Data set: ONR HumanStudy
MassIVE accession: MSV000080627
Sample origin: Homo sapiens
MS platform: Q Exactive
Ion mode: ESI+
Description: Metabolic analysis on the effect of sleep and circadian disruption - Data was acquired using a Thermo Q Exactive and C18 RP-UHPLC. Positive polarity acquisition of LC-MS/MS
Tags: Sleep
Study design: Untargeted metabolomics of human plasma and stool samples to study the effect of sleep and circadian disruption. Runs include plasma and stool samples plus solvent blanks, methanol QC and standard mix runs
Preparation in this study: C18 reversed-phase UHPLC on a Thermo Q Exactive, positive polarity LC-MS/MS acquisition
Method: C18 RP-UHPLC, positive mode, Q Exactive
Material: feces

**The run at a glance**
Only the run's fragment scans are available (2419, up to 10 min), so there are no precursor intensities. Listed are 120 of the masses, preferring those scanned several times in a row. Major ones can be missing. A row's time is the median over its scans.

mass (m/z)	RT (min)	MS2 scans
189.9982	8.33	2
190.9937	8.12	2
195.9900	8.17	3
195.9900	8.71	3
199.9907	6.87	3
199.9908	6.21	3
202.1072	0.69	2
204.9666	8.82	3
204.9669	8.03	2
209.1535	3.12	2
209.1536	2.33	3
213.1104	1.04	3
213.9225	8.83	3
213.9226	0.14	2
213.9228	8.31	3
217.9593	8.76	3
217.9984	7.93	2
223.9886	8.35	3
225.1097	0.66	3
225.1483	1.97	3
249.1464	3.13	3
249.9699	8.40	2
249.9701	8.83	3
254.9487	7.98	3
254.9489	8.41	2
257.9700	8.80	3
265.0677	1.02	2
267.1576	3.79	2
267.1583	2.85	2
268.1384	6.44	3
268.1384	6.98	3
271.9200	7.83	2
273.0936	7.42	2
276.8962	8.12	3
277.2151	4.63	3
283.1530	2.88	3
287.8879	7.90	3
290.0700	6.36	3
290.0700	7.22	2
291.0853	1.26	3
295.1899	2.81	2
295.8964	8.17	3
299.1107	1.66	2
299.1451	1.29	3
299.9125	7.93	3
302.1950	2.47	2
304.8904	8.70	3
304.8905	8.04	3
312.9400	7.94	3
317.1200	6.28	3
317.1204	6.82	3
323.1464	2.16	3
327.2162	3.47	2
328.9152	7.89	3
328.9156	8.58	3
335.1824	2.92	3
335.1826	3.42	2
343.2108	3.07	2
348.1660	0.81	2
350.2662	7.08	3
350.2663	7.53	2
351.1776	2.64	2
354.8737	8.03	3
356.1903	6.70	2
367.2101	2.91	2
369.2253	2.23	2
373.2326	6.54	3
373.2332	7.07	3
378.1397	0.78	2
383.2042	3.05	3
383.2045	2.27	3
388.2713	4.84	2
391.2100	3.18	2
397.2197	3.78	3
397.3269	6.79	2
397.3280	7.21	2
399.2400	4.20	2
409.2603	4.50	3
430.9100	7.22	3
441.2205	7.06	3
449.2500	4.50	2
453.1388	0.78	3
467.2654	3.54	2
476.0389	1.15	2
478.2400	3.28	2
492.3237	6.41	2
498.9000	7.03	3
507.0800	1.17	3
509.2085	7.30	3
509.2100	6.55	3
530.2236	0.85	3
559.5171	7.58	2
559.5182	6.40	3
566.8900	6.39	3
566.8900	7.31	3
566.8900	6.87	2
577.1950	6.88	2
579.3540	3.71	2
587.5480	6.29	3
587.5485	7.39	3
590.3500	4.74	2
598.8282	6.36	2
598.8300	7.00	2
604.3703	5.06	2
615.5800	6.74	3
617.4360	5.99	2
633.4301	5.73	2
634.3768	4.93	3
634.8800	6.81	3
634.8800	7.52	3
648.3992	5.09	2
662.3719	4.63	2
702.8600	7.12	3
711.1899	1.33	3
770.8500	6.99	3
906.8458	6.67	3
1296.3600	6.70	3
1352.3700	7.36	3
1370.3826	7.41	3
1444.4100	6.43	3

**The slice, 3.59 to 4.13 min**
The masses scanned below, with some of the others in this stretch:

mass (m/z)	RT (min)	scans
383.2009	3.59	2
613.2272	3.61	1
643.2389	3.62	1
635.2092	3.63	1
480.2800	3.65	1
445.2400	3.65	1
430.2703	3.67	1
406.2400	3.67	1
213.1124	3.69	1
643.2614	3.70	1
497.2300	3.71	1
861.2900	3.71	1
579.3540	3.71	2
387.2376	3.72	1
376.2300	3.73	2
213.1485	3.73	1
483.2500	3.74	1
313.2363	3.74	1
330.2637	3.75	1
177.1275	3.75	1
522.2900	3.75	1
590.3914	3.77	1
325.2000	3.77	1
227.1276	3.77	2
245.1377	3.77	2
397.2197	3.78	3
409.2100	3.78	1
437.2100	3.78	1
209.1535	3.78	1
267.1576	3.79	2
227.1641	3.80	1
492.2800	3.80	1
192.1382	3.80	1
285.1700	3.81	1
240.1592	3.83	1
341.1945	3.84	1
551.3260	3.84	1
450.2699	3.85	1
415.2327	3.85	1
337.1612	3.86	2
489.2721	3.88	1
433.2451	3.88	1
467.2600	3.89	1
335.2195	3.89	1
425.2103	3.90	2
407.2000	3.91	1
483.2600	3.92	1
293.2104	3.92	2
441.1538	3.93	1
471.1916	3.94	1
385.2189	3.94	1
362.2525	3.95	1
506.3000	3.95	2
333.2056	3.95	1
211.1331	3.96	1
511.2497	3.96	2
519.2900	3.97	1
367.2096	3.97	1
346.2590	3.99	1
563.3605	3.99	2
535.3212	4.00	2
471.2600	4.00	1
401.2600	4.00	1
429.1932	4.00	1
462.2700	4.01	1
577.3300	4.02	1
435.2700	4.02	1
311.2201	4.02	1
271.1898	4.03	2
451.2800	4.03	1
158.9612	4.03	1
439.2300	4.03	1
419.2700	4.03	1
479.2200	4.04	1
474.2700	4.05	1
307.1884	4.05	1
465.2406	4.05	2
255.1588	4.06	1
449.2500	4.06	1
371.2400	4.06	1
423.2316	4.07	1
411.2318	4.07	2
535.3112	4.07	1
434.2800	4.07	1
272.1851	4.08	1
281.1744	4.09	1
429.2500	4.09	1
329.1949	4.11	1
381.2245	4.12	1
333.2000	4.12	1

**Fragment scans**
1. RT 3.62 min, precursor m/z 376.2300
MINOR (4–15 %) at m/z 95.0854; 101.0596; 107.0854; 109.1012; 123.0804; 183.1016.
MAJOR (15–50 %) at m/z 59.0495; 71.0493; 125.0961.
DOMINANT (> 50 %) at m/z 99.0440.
Ion C18H34NO7+, likely [M+NH4]+ of C18H30O7; structure open. This scan alone may not settle the call.
Annotated peaks:
  m/z 59.0495 C3H7O+
  m/z 71.0493 C4H7O+
  m/z 95.0854 C7H11+
  m/z 99.0440 C5H7O2+
  m/z 101.0596 C5H9O2+
  m/z 107.0854 C8H11+
  m/z 109.1012 C8H13+
  m/z 183.1016 C10H15O3+ (loss of C8H19NO4)

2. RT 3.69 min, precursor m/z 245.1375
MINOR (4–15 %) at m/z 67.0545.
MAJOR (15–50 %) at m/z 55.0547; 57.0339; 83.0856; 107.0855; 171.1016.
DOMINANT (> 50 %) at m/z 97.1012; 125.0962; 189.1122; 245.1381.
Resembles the [M+H]+ spectrum of Diethyl 2-methyl-3-oxosuccinate (CCOC(=O)C(=O)C(C)C(=O)OCC, m/z 203.0914); the precursor differs by +C3H6. Ion C12H21O5+, neutral C12H20O5. The formula is firmer than the structure.
Annotated peaks:
  m/z 55.0547 C4H7+ (loss of C8H14O5)
  m/z 57.0339 C3H5O+ (loss of C9H16O4)
  m/z 67.0545 C5H7+ (loss of C7H14O5)
  m/z 83.0856 C6H11+ (loss of C6H10O5)
  m/z 97.1012 C7H13+ (loss of C5H8O5)
  m/z 107.0855 C8H11+ (loss of C4H10O5)
  m/z 171.1016 C9H15O3+ (loss of C3H6O2)
  m/z 189.1122 C9H17O4+ (loss of C3H4O)
  m/z 245.1381 C12H21O5+ precursor

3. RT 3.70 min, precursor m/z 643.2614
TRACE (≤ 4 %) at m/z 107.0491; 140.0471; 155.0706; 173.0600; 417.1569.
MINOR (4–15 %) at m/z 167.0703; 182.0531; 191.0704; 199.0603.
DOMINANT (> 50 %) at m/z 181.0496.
The ion is C30H43O15+.
Annotated peaks:
  m/z 167.0703 C9H11O3+
  m/z 181.0496 C9H9O4+
  m/z 191.0704 C11H11O3+
  m/z 199.0603 C9H11O5+

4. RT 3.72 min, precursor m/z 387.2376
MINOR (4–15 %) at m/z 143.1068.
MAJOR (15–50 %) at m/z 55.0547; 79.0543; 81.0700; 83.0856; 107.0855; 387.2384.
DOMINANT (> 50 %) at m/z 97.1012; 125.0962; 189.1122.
The ion is C20H35O7+.
Annotated peaks:
  m/z 55.0547 C4H7+
  m/z 79.0543 C6H7+
  m/z 81.0700 C6H9+
  m/z 83.0856 C6H11+
  m/z 97.1012 C7H13+
  m/z 107.0855 C8H11+
  m/z 143.1068 C8H15O2+
  m/z 189.1122 C9H17O4+ (loss of C11H18O3)
  m/z 387.2384 C20H35O7+ precursor

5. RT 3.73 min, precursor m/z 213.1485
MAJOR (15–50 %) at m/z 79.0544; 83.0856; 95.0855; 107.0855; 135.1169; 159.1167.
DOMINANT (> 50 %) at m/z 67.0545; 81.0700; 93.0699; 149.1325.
The ion is C12H21O3+.
Annotated peaks:
  m/z 67.0545 C5H7+ (loss of C7H14O3)
  m/z 79.0544 C6H7+ (loss of C6H14O3)
  m/z 81.0700 C6H9+ (loss of C6H12O3)
  m/z 83.0856 C6H11+ (loss of C6H10O3)
  m/z 93.0699 C7H9+ (loss of C5H12O3)
  m/z 95.0855 C7H11+ (loss of C5H10O3)
  m/z 107.0855 C8H11+ (loss of C4H10O3)
  m/z 135.1169 C10H15+ (loss of C2H6O3)
  m/z 149.1325 C11H17+ (loss of CH2O2 + H2O)
  m/z 159.1167 C12H15+ (loss of 3 H2O)

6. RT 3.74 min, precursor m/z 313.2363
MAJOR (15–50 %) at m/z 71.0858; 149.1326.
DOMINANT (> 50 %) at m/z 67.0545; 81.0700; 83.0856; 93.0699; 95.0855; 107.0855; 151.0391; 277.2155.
The ion is C18H33O4+.
Annotated peaks:
  m/z 67.0545 C5H7+
  m/z 71.0858 C5H11+
  m/z 81.0700 C6H9+
  m/z 83.0856 C6H11+
  m/z 93.0699 C7H9+
  m/z 95.0855 C7H11+
  m/z 107.0855 C8H11+
  m/z 149.1326 C11H17+ (loss of C7H16O4)
  m/z 277.2155 C18H29O2+ (loss of 2 H2O)

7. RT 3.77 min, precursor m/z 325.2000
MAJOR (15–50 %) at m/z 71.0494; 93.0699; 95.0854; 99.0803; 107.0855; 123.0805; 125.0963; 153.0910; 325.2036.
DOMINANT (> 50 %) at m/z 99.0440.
Ion C18H29O5+, likely [M+H]+ of C18H28O5; structure open.
Annotated peaks:
  m/z 71.0494 C4H7O+
  m/z 93.0699 C7H9+
  m/z 95.0854 C7H11+
  m/z 99.0440 C5H7O2+
  m/z 99.0803 C6H11O+
  m/z 107.0855 C8H11+
  m/z 153.0910 C9H13O2+ (loss of C9H16O3)
  m/z 325.2036 C18H29O5+ precursor
Structure candidates for C18H28O5 [M+H]+, most likely first:
  Hymeglusin, CC(=CC(=O)O)C=C(C)CC(C)CCCCC1OC(=O)C1CO (0.09)
  CC12CC3OCCCC3OC1CC1OC3CCCOC3CC1O2 (0.05)
  something else (0.86)

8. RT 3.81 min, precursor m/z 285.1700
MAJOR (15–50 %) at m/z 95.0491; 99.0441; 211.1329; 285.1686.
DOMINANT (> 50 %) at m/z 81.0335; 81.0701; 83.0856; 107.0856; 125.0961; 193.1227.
The ion is C15H25O5+.
Annotated peaks:
  m/z 81.0335 C5H5O+
  m/z 81.0701 C6H9+
  m/z 83.0856 C6H11+
  m/z 95.0491 C6H7O+ (loss of C9H18O4)
  m/z 99.0441 C5H7O2+ (loss of C10H18O3)
  m/z 107.0856 C8H11+ (loss of C7H14O5)
  m/z 193.1227 C12H17O2+ (loss of C3H8O3)
  m/z 211.1329 C12H19O3+ (loss of C3H6O2)
  m/z 285.1686 C15H25O5+ precursor
Structure candidates for C15H24O5 [M+H]+, most likely first:
  O=C(CCCCCCCc1ccco1)OCC(O)CO (in silico) (0.11)
  CCC=CCC1C(=O)CCC1CC(=O)OCC(O)CO (0.10)
  something else (0.79)

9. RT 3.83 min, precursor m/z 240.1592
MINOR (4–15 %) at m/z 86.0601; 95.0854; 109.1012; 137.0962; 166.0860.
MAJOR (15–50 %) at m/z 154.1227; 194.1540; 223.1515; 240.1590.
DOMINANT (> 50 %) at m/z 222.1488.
Ion C13H22NO3+, likely [M+H]+ of C13H21NO3; structure open.
Annotated peaks:
  m/z 86.0601 C4H8NO+ (loss of C9H14O2)
  m/z 95.0854 C7H11+ (loss of C6H11NO3)
  m/z 109.1012 C8H13+ (loss of C5H9NO3)
  m/z 137.0962 C9H13O+ (loss of C4H9NO2)
  m/z 154.1227 C9H16NO+ (loss of C4H6O2)
  m/z 166.0860 C9H12NO2+ (loss of C4H10O)
  m/z 194.1540 C12H20NO+ (loss of CH2O2)
  m/z 222.1488 C13H20NO2+ (loss of H2O)
  m/z 240.1590 C13H22NO3+ precursor

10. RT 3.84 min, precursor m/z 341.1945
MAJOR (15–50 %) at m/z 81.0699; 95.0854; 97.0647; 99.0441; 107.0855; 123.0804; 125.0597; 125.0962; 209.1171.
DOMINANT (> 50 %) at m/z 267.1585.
The ion is C18H29O6+.
Annotated peaks:
  m/z 81.0699 C6H9+
  m/z 95.0854 C7H11+
  m/z 97.0647 C6H9O+
  m/z 99.0441 C5H7O2+
  m/z 107.0855 C8H11+
  m/z 125.0597 C7H9O2+
  m/z 209.1171 C12H17O3+ (loss of C6H12O3)
  m/z 267.1585 C15H23O4+ (loss of C3H6O2)

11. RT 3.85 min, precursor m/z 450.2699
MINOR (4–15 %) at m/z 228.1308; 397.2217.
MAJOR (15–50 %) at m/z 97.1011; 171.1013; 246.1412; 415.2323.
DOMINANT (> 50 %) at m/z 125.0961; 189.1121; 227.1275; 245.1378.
Best ion formula, uncertain: C21H40NO9+.
Annotated peaks:
  m/z 97.1011 C7H13+
  m/z 171.1013 C9H15O3+
  m/z 189.1121 C9H17O4+
  m/z 227.1275 C12H19O4+
  m/z 245.1378 C12H21O5+
  m/z 397.2217 C21H33O7+ (loss of 2 H2O + NH3)
  m/z 415.2323 C21H35O8+ (loss of H2O + NH3)

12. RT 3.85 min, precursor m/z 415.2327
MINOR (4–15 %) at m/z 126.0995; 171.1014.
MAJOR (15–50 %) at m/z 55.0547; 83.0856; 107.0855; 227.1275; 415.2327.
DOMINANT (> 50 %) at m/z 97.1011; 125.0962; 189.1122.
The ion is C21H35O8+.
Annotated peaks:
  m/z 55.0547 C4H7+
  m/z 83.0856 C6H11+
  m/z 97.1011 C7H13+
  m/z 107.0855 C8H11+
  m/z 171.1014 C9H15O3+
  m/z 189.1122 C9H17O4+
  m/z 227.1275 C12H19O4+ (loss of C9H16O4)
  m/z 415.2327 C21H35O8+ precursor

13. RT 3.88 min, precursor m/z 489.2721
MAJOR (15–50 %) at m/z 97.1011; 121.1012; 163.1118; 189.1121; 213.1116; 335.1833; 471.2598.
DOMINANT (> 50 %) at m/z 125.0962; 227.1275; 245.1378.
The ion is C24H41O10+.
Annotated peaks:
  m/z 97.1011 C7H13+
  m/z 163.1118 C11H15O+
  m/z 189.1121 C9H17O4+
  m/z 213.1116 C11H17O4+
  m/z 227.1275 C12H19O4+
  m/z 245.1378 C12H21O5+
  m/z 471.2598 C24H39O9+ (loss of H2O)

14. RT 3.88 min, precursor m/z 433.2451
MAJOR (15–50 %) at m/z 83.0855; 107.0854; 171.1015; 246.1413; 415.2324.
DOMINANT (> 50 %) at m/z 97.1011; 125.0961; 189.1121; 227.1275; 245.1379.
Best ion formula, uncertain: C21H37O9+.
Annotated peaks:
  m/z 83.0855 C6H11+
  m/z 97.1011 C7H13+
  m/z 107.0854 C8H11+
  m/z 171.1015 C9H15O3+
  m/z 189.1121 C9H17O4+
  m/z 227.1275 C12H19O4+
  m/z 245.1379 C12H21O5+ (loss of C9H16O4)
  m/z 415.2324 C21H35O8+ (loss of H2O)

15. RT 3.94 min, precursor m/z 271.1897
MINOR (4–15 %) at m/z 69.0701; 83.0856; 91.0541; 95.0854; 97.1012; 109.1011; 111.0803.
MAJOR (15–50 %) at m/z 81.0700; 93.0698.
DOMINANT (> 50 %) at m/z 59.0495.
Ion C15H27O4+, likely [M+H]+ of C15H26O4; structure open.
Annotated peaks:
  m/z 59.0495 C3H7O+
  m/z 69.0701 C5H9+
  m/z 81.0700 C6H9+ (loss of C9H18O4)
  m/z 83.0856 C6H11+ (loss of C9H16O4)
  m/z 91.0541 C7H7+
  m/z 93.0698 C7H9+ (loss of C8H18O4)
  m/z 95.0854 C7H11+ (loss of C8H16O4)
  m/z 97.1012 C7H13+ (loss of C8H14O4)
  m/z 109.1011 C8H13+ (loss of C7H14O4)
  m/z 111.0803 C7H11O+ (loss of C8H16O3)

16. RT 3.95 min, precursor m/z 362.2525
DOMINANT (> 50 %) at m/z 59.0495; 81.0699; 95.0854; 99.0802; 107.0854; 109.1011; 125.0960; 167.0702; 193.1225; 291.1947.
The ion is C18H36NO6+.
Annotated peaks:
  m/z 59.0495 C3H7O+
  m/z 81.0699 C6H9+
  m/z 95.0854 C7H11+
  m/z 99.0802 C6H11O+
  m/z 107.0854 C8H11+
  m/z 109.1011 C8H13+
  m/z 167.0702 C9H11O3+
  m/z 193.1225 C12H17O2+
  m/z 291.1947 C18H27O3+

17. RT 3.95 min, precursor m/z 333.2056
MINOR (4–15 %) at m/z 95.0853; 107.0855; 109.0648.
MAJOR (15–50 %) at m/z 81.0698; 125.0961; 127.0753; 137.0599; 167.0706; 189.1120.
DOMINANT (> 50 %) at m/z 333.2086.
Formula only (level 4): ion C20H29O4+; adduct uncertain.
Annotated peaks:
  m/z 81.0698 C6H9+
  m/z 95.0853 C7H11+
  m/z 107.0855 C8H11+
  m/z 109.0648 C7H9O+
  m/z 127.0753 C7H11O2+
  m/z 137.0599 C8H9O2+ (loss of C12H20O2)
  m/z 167.0706 C9H11O3+ (loss of C11H18O)
  m/z 189.1120 C9H17O4+ (loss of C11H12)
  m/z 333.2086 C20H29O4+ precursor

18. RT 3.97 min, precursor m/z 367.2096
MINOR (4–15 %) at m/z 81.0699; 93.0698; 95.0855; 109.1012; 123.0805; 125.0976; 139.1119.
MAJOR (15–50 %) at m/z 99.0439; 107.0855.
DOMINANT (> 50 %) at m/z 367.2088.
Ion C18H32NaO6+, likely [M+Na]+ of C18H32O6; structure open. Another ion of the same compound would help confirm this.
Annotated peaks:
  m/z 81.0699 C6H9+
  m/z 93.0698 C7H9+
  m/z 95.0855 C7H11+
  m/z 99.0439 C5H7O2+
  m/z 107.0855 C8H11+
  m/z 109.1012 C8H13+
  m/z 139.1119 C9H15O+
  m/z 367.2088 C18H32NaO6+ precursor

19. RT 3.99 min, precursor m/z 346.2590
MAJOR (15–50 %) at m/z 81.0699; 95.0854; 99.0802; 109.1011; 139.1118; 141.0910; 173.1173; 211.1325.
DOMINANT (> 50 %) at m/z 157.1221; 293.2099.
Ion C18H36NO5+, likely [M+NH4]+ of C18H32O5; structure open.
Annotated peaks:
  m/z 81.0699 C6H9+
  m/z 95.0854 C7H11+
  m/z 99.0802 C6H11O+
  m/z 109.1011 C8H13+
  m/z 139.1118 C9H15O+
  m/z 141.0910 C8H13O2+
  m/z 157.1221 C9H17O2+ (loss of C9H19NO3)
  m/z 173.1173 C9H17O3+ (loss of C9H19NO2)
  m/z 293.2099 C18H29O3+ (loss of 2 H2O + NH3)

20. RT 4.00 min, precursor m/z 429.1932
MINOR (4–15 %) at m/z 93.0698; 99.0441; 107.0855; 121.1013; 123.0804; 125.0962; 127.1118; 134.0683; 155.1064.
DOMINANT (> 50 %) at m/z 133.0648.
The ion is C24H29O7+.
Annotated peaks:
  m/z 93.0698 C7H9+
  m/z 99.0441 C5H7O2+
  m/z 107.0855 C8H11+
  m/z 127.1118 C8H15O+
  m/z 133.0648 C9H9O+
  m/z 155.1064 C9H15O2+

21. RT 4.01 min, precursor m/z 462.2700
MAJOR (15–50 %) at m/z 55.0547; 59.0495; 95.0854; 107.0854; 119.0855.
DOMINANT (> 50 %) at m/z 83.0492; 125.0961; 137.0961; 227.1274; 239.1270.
Ion C22H40NO9+, likely [M+NH4]+ of C22H36O9; structure open.
Annotated peaks:
  m/z 55.0547 C4H7+
  m/z 59.0495 C3H7O+
  m/z 83.0492 C5H7O+
  m/z 95.0854 C7H11+
  m/z 107.0854 C8H11+
  m/z 119.0855 C9H11+
  m/z 137.0961 C9H13O+
  m/z 227.1274 C12H19O4+
  m/z 239.1270 C13H19O4+

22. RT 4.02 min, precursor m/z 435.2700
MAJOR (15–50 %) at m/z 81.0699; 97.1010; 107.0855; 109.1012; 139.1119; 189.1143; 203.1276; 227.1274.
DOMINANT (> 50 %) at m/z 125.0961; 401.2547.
Fragments with one fitting formula: 109.1012 C8H13+, 107.0855 C8H11+, 97.1010 C7H13+, 81.0699 C6H9+.

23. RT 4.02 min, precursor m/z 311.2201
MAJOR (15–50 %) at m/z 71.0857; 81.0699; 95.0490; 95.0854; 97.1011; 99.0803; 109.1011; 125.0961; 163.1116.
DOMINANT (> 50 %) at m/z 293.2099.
The ion is C18H31O4+.
Annotated peaks:
  m/z 71.0857 C5H11+
  m/z 81.0699 C6H9+
  m/z 95.0490 C6H7O+
  m/z 95.0854 C7H11+
  m/z 97.1011 C7H13+
  m/z 99.0803 C6H11O+
  m/z 109.1011 C8H13+
  m/z 163.1116 C11H15O+ (loss of C7H16O3)
  m/z 293.2099 C18H29O3+ (loss of H2O)

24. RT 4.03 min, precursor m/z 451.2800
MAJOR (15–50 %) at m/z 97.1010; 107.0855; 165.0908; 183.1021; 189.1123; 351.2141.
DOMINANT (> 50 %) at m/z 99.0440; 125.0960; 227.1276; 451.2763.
Fragments with one fitting formula: 107.0855 C8H11+, 97.1010 C7H13+.

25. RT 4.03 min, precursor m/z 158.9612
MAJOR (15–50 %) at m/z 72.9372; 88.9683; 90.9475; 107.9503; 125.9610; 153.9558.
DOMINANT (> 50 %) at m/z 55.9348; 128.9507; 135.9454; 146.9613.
Reads as inorganic or metal-containing ion.

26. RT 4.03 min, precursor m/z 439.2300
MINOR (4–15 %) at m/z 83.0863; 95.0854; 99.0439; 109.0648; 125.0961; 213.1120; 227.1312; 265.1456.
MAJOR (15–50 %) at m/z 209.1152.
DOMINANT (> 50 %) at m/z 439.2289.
Fragments with one fitting formula: 95.0854 C7H11+, 83.0863 C6H11+.

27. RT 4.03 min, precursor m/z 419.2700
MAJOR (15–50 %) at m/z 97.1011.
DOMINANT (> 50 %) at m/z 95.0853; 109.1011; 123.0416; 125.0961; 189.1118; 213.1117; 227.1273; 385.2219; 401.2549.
Fragments with one fitting formula: 109.1011 C8H13+, 97.1011 C7H13+, 95.0853 C7H11+.

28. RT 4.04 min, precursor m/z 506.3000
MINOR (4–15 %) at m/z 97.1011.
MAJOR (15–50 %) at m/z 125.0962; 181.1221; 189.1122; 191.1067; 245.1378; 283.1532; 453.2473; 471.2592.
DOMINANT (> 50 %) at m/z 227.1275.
Ion C24H44NO10+, likely [M+NH4]+ of C24H40O10; structure open.
Annotated peaks:
  m/z 97.1011 C7H13+
  m/z 181.1221 C11H17O2+
  m/z 189.1122 C9H17O4+
  m/z 191.1067 C12H15O2+
  m/z 227.1275 C12H19O4+
  m/z 245.1378 C12H21O5+
  m/z 283.1532 C15H23O5+
  m/z 453.2473 C24H37O8+ (loss of 2 H2O + NH3)
  m/z 471.2592 C24H39O9+ (loss of H2O + NH3)

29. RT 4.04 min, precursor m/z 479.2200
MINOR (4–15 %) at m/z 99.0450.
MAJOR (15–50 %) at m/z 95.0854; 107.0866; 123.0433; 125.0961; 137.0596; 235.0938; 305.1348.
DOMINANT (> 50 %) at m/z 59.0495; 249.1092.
Fragments with one fitting formula: 107.0866 C8H11+, 99.0450 C5H7O2+, 95.0854 C7H11+, 59.0495 C3H7O+.

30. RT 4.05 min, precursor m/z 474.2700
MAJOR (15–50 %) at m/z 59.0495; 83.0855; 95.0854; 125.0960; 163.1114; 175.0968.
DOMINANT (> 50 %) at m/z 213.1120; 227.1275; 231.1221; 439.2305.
Best ion formula, uncertain: C23H40NO9+. Another ion of the same compound would help confirm this.
Annotated peaks:
  m/z 59.0495 C3H7O+
  m/z 83.0855 C6H11+
  m/z 95.0854 C7H11+
  m/z 163.1114 C11H15O+
  m/z 175.0968 C8H15O4+
  m/z 213.1120 C11H17O4+
  m/z 227.1275 C12H19O4+
  m/z 231.1221 C11H19O5+
  m/z 439.2305 C23H35O8+ (loss of H2O + NH3)

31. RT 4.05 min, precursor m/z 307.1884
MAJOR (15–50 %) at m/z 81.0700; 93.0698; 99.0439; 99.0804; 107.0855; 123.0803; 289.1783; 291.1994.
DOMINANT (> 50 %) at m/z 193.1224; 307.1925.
Tentatively the lipid FA 18:5;O2 (C18H26O4, [M+H]+).
Annotated peaks:
  m/z 81.0700 C6H9+
  m/z 93.0698 C7H9+
  m/z 99.0439 C5H7O2+
  m/z 99.0804 C6H11O+
  m/z 107.0855 C8H11+
  m/z 193.1224 C12H17O2+ (loss of C6H10O2)
  m/z 289.1783 C18H25O3+ (loss of H2O)
  m/z 307.1925 C18H27O4+ precursor

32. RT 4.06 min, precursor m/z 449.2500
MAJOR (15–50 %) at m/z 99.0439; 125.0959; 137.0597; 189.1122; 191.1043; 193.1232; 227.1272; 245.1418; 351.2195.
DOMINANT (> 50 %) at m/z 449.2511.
Best ion formula, uncertain: C23H38NaO7+. This scan alone may not settle the call.
Annotated peaks:
  m/z 99.0439 C5H7O2+
  m/z 137.0597 C8H9O2+
  m/z 189.1122 C9H17O4+
  m/z 191.1043 C10H16NaO2+
  m/z 193.1232 C12H17O2+
  m/z 227.1272 C12H19O4+
  m/z 449.2511 C23H38NaO7+ precursor

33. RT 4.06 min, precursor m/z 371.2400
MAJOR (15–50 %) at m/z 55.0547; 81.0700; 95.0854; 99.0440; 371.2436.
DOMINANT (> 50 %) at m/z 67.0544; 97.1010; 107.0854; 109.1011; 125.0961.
Best ion formula, uncertain: C20H35O6+. Another ion of the same compound would help confirm this.
Annotated peaks:
  m/z 55.0547 C4H7+
  m/z 67.0544 C5H7+
  m/z 81.0700 C6H9+
  m/z 95.0854 C7H11+
  m/z 97.1010 C7H13+
  m/z 99.0440 C5H7O2+
  m/z 107.0854 C8H11+
  m/z 109.1011 C8H13+
  m/z 371.2436 C20H35O6+ precursor

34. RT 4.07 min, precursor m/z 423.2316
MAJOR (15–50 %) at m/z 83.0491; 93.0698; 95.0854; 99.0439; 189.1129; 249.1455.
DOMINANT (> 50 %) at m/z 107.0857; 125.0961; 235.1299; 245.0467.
Best ion formula, uncertain: C25H36KO3+. Another ion of the same compound would help confirm this.
Annotated peaks:
  m/z 83.0491 C5H7O+
  m/z 93.0698 C7H9+
  m/z 95.0854 C7H11+
  m/z 99.0439 C5H7O2+
  m/z 107.0857 C8H11+

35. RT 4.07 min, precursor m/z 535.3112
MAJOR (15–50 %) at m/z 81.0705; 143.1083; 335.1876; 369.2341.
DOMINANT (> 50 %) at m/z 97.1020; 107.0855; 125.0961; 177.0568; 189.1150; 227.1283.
Fragments with one fitting formula: 107.0855 C8H11+, 97.1020 C7H13+, 81.0705 C6H9+.

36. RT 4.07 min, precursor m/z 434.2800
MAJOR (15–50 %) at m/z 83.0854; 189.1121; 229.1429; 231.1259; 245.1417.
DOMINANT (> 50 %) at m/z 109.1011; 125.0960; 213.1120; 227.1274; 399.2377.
Fragments with one fitting formula: 109.1011 C8H13+, 83.0854 C6H11+.

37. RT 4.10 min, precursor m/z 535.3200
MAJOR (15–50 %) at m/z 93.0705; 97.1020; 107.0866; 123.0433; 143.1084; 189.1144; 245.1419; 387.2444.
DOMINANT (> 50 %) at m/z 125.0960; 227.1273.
Fragments with one fitting formula: 107.0866 C8H11+, 97.1020 C7H13+, 93.0705 C7H9+.

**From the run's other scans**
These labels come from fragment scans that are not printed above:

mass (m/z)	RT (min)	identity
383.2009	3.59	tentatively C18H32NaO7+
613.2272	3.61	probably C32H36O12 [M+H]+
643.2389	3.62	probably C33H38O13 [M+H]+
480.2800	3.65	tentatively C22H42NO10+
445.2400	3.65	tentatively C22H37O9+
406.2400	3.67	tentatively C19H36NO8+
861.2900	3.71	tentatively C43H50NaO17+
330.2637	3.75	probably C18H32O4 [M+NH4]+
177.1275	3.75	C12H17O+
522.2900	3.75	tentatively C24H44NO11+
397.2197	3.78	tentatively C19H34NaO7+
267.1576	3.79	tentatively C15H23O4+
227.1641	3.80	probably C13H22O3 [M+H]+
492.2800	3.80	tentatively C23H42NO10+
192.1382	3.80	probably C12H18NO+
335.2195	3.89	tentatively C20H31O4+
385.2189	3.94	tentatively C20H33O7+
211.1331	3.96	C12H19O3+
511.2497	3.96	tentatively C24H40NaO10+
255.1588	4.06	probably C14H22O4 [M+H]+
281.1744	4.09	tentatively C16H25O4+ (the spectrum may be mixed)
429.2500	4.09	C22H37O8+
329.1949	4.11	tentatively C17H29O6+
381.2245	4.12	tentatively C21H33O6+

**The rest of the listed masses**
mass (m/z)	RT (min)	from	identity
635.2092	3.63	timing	probably [M+Na]+ of the molecule that gives 613.2272 (C32H36O12)
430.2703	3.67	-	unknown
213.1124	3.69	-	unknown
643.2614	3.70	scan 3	C30H43O15+
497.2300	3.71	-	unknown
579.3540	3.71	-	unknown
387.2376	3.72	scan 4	C20H35O7+
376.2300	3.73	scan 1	probably C18H30O7 [M+NH4]+
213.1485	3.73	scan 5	C12H21O3+
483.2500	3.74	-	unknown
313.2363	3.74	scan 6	C18H33O4+
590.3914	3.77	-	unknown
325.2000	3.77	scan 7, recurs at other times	probably C18H28O5 [M+H]+ (perhaps background, or a peak's tail)
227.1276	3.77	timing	probably [M+H-H2O]+ of the molecule that gives 245.1377 (C12H20O5)
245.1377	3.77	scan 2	probably C12H20O5 [M+H]+
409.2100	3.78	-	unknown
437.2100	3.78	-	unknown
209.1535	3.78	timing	probably [M+H-H2O]+ of the molecule that gives 227.1641 (C13H22O3)
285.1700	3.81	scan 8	C15H25O5+
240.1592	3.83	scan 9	probably C13H21NO3 [M+H]+
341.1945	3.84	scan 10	C18H29O6+
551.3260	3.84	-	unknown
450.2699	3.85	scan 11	tentatively C21H40NO9+
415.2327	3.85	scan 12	C21H35O8+
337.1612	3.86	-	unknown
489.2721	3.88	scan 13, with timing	probably [M+H]+ of the molecule that gives 506.3000 (C24H40O10)
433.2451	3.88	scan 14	tentatively C21H37O9+
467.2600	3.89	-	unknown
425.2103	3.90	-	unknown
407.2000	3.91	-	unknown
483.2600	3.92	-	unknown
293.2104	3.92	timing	probably [M+H-2H2O]+ of the molecule that gives 346.2590 (C18H32O5)
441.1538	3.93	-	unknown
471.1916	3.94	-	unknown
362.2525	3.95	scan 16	C18H36NO6+
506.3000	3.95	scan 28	probably C24H40O10 [M+NH4]+
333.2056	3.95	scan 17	C20H29O4+
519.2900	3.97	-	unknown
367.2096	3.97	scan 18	probably C18H32O6 [M+Na]+
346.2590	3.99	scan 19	probably C18H32O5 [M+NH4]+
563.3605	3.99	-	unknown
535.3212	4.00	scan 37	unknown
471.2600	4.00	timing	probably [M+H-H2O]+ of the molecule that gives 506.3000 (C24H40O10)
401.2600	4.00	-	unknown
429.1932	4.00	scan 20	C24H29O7+
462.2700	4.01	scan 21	probably C22H36O9 [M+NH4]+
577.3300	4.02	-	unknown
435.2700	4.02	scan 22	unknown
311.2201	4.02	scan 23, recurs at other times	C18H31O4+ (perhaps background, or a peak's tail)
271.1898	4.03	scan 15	probably C15H26O4 [M+H]+
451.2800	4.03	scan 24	unknown
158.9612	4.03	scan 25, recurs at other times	probably an inorganic or metal-containing ion (perhaps background, or a peak's tail)
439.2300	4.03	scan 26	unknown
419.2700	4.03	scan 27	unknown
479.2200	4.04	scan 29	unknown
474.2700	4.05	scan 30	tentatively C23H40NO9+
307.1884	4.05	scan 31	tentatively FA 18:5;O2, C18H26O4 [M+H]+
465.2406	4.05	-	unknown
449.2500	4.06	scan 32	tentatively C23H38NaO7+
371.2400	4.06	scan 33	tentatively C20H35O6+
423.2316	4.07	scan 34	tentatively C25H36KO3+
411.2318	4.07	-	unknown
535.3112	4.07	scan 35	unknown
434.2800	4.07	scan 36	unknown
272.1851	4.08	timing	probably [M+NH4]+ of the molecule that gives 255.1588 (C14H22O4)
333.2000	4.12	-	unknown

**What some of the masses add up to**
- At 3.61 min, 2 masses probably come from one molecule, C32H36O12: 613.2272 [M+H]+ and 635.2092 [M+Na]+.
- At 3.77 min, 2 masses probably come from one molecule, C12H20O5: 245.1377 [M+H]+ and 227.1276 [M+H-H2O]+.
- At 3.80 min, 2 masses probably come from one molecule, C13H22O3: 227.1641 [M+H]+ and 209.1535 [M+H-H2O]+.
- At 3.95 min, 3 masses probably come from one molecule, C24H40O10: 506.3000 [M+NH4]+, 489.2721 [M+H]+ and 471.2600 [M+H-H2O]+.
- At 3.99 min, 2 masses probably come from one molecule, C18H32O5: 346.2590 [M+NH4]+ and 293.2104 [M+H-2H2O]+.
- At 4.06 min, 2 masses probably come from one molecule, C14H22O4: 255.1588 [M+H]+ and 272.1851 [M+NH4]+.